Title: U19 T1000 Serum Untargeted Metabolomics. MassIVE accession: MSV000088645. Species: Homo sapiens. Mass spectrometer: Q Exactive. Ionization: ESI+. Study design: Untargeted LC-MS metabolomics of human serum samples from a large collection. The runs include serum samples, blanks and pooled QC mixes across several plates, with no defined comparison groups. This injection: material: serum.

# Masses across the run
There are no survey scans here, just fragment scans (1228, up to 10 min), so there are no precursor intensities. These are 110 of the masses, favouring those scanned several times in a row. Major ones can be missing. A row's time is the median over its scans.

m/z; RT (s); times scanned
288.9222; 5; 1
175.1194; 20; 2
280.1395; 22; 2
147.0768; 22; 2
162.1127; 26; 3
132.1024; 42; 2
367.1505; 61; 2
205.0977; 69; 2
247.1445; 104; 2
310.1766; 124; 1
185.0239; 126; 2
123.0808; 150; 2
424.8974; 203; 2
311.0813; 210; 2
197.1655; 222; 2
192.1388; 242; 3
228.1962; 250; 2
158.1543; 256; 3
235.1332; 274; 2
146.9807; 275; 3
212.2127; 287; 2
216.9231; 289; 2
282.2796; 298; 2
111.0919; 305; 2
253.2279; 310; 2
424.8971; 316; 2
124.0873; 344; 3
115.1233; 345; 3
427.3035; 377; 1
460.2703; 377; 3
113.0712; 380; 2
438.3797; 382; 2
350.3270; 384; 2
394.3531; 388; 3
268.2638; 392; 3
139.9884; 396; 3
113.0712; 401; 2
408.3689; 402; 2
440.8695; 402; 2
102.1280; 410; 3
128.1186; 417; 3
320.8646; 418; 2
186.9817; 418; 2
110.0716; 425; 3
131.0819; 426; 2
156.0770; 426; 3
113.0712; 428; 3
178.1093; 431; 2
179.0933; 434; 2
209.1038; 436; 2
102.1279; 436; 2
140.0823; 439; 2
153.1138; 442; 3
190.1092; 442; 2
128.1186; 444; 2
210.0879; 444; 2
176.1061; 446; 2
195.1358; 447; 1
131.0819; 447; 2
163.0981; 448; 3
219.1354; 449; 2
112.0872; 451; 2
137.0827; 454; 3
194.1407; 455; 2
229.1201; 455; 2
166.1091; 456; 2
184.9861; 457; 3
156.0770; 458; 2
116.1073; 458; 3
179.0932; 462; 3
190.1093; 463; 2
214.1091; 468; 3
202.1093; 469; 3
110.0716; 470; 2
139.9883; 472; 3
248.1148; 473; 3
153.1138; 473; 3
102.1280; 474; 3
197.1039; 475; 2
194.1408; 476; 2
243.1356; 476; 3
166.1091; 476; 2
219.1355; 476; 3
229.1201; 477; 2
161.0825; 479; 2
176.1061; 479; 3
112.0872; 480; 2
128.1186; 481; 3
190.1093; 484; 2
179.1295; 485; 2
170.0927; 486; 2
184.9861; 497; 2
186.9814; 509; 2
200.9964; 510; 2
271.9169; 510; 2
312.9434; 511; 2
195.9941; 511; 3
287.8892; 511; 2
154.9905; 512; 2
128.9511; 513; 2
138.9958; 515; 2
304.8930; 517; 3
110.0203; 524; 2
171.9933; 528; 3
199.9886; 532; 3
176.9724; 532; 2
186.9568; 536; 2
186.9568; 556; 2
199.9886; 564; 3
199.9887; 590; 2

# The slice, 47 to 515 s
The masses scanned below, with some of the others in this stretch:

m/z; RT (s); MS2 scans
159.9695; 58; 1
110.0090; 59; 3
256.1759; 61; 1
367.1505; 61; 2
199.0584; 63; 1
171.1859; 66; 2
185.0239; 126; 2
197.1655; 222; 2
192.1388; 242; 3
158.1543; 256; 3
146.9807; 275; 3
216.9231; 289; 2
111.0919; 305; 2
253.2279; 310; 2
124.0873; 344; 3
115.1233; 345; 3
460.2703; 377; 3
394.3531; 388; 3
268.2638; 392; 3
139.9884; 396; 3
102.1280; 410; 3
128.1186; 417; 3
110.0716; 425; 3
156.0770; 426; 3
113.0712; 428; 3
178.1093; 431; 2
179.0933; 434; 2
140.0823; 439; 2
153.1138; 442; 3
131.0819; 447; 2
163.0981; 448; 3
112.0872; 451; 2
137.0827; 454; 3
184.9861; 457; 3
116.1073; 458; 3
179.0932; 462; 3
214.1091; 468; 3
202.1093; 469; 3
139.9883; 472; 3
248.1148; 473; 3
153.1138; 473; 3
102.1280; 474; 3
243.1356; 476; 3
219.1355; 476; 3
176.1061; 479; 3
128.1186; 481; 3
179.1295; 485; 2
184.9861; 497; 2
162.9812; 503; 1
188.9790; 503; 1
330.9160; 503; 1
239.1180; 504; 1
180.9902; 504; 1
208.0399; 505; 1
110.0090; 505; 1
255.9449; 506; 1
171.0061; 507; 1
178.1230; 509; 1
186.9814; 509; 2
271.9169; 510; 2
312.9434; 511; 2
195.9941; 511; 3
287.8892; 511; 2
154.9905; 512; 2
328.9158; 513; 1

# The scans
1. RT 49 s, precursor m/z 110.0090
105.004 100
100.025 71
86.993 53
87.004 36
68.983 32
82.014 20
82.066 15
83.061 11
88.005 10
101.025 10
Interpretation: Reads as magnesium adduct ion (MgC3H4NO2+).

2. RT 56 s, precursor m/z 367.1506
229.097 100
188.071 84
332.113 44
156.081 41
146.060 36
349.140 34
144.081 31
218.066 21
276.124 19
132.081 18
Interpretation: Likely 1-beta-D-Glucopyranosyl-L-tryptophan, NC(Cc1cn(C2OC(CO)C(O)C(O)C2O)c2ccccc12)C(=O)O or a close isomer (C17H22N2O7, [M+H]+).
Peaks:
- 349.140 = C17H21N2O6+ (H2O lost)
- 332.113 = C17H18NO6+ (H2O + NH3 lost)
- 276.124 = C15H18NO4+ (C2H5NO3 lost)
- 229.097 = C13H13N2O2+ (C4H10O5 lost)
- 218.066 = C8H12NO6+ (C9H11NO lost)
- 188.071 = C11H10NO2+ (C6H13NO5 lost)
- 156.081 = C11H10N+
- 146.060 = C9H8NO+
- 144.081 = C10H10N+
- 132.081 = C9H10N+

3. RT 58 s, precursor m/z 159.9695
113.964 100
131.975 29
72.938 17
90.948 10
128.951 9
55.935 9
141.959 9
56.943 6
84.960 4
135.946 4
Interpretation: Likely inorganic or metal-containing ion.

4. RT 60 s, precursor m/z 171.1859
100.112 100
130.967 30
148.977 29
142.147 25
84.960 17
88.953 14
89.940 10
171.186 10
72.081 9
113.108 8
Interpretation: C10H23N2+; most likely C10H22N2 as [M+H]+. No structure assigned.
Peaks:
- 171.186 = precursor
- 113.108 = C6H13N2+ (C4H10 lost)
- 100.112 = C6H14N+ (C4H9N lost)
- 72.081 = C4H10N+ (C6H13N lost)
Possible structures for C10H22N2 [M+H]+ (probability):
- N,N,N',N'-tetraethylethene-1,2-diamine, CCN(C=CN(CC)CC)CC (0.17)
- something else (0.83)

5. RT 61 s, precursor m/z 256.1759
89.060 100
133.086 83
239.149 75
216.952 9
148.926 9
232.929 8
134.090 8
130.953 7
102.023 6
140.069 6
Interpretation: [M+NH4]+ of C10H22O6, probably pentaethylene glycol, OCCOCCOCCOCCOCCO.
Peaks:
- 239.149 = C10H23O6+ (NH3 lost)
- 133.086 = C6H13O3+ (piece *CCOCCOCCO)
- 89.060 = C4H9O2+ (piece *CCOCCO)
Possible structures for C10H22O6 [M+NH4]+ (probability):
- pentaethylene glycol, OCCOCCOCCOCCOCCO (0.89)
- something else (0.11)

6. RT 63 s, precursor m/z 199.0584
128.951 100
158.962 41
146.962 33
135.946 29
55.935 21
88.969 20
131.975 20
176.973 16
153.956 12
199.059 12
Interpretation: Likely inorganic or metal-containing ion.

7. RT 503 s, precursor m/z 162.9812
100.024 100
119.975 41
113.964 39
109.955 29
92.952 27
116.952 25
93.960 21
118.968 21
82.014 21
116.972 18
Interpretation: Likely inorganic or metal-containing ion.

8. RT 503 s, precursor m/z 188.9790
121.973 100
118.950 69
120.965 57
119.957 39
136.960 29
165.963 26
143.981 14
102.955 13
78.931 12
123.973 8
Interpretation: Likely inorganic or metal-containing ion.

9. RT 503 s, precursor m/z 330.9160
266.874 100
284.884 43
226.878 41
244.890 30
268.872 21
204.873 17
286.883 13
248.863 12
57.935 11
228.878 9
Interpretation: Likely inorganic or metal-containing ion.

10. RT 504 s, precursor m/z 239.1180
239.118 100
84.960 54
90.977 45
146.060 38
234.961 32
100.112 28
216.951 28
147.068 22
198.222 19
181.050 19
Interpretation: Tentative composition C15H15N2O+. This spectrum alone may not be enough to confirm it.

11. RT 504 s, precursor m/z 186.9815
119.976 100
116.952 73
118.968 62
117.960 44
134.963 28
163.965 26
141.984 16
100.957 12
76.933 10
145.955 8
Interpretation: Likely inorganic or metal-containing ion.

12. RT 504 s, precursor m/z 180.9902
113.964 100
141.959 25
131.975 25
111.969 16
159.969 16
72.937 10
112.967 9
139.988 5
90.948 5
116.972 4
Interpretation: Likely inorganic or metal-containing ion.

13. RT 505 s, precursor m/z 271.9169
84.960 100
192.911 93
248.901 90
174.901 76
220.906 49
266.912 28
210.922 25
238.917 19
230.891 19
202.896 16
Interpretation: Likely inorganic or metal-containing ion.

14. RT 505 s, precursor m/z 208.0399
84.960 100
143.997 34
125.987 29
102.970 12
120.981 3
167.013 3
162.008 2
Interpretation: Reads as calcium adduct ion (CaC7H10N3O2+).

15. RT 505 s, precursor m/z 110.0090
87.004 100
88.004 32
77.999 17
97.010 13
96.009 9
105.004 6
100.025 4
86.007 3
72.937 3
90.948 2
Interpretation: Reads as magnesium adduct ion (MgC3H4NO2+).

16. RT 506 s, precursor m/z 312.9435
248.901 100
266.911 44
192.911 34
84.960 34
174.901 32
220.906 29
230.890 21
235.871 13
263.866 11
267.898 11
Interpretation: Likely inorganic or metal-containing ion.

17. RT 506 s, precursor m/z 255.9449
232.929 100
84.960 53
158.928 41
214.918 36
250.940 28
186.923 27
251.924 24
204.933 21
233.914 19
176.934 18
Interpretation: Likely inorganic or metal-containing ion.

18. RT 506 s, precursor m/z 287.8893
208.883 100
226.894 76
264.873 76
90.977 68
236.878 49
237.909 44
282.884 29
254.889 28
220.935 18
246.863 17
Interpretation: Likely inorganic or metal-containing ion.

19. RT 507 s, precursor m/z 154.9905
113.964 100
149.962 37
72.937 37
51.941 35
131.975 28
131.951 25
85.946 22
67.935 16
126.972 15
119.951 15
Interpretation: Likely inorganic or metal-containing ion.

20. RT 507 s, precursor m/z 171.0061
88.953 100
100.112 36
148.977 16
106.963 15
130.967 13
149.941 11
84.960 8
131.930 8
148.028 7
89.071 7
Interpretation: Likely inorganic or metal-containing ion.

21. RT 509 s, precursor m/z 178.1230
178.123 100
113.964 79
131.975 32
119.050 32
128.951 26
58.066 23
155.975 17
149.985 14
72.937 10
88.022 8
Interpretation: The ion is C11H16NO+. This scan alone may not settle the call. Much of the strong signal is not assigned to this ion.

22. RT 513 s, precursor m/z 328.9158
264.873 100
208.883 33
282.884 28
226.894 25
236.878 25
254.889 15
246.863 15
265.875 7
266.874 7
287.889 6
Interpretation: Likely inorganic or metal-containing ion.

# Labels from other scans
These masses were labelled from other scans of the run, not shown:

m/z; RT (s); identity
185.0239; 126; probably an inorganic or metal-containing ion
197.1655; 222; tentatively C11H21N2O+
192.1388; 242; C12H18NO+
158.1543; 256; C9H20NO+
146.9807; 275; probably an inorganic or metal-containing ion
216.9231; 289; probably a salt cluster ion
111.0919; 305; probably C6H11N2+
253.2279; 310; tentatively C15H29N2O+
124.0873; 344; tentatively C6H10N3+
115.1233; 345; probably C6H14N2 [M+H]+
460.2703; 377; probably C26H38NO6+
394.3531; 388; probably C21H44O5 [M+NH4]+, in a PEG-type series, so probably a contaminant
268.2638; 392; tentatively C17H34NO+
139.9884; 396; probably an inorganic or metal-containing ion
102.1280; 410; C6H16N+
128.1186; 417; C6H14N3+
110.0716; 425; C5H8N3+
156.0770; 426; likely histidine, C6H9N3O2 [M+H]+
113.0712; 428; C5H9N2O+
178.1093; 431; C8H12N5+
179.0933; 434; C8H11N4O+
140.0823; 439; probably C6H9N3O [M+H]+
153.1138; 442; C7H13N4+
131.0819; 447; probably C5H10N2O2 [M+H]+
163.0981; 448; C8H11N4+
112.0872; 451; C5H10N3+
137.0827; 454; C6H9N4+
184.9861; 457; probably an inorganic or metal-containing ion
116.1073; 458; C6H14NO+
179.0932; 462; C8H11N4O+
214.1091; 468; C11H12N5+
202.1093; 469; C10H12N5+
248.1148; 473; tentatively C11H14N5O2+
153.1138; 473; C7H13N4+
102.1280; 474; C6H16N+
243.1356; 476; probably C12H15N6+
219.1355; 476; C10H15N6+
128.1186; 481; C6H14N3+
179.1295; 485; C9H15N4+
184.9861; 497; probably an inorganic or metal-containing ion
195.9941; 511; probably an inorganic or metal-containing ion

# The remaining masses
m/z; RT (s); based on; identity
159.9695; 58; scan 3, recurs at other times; probably an inorganic or metal-containing ion (perhaps background, or a peak's tail)
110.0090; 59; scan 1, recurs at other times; probably a magnesium adduct ion (perhaps background, or a peak's tail)
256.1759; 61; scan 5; likely pentaethylene glycol, C10H22O6 [M+NH4]+, usually a lab contaminant
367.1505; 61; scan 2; likely 1-beta-D-Glucopyranosyl-L-tryptophan or an isomer, C17H22N2O7 [M+H]+
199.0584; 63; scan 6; probably an inorganic or metal-containing ion
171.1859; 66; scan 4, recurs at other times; probably C10H22N2 [M+H]+ (perhaps background, or a peak's tail)
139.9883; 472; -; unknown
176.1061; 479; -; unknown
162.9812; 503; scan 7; probably an inorganic or metal-containing ion
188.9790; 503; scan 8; probably an inorganic or metal-containing ion
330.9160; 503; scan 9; probably an inorganic or metal-containing ion
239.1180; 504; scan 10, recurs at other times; tentatively C15H15N2O+ (perhaps background, or a peak's tail)
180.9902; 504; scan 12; probably an inorganic or metal-containing ion
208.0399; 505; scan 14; probably a calcium adduct ion
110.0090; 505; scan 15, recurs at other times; probably a magnesium adduct ion (perhaps background, or a peak's tail)
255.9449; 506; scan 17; probably an inorganic or metal-containing ion
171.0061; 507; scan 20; probably an inorganic or metal-containing ion
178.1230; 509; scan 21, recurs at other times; probably C11H16NO+ (the spectrum may be mixed) (perhaps background, or a peak's tail)
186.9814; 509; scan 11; probably an inorganic or metal-containing ion
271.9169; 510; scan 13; probably an inorganic or metal-containing ion
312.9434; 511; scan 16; probably an inorganic or metal-containing ion
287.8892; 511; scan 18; probably an inorganic or metal-containing ion
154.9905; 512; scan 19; probably an inorganic or metal-containing ion
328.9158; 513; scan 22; probably an inorganic or metal-containing ion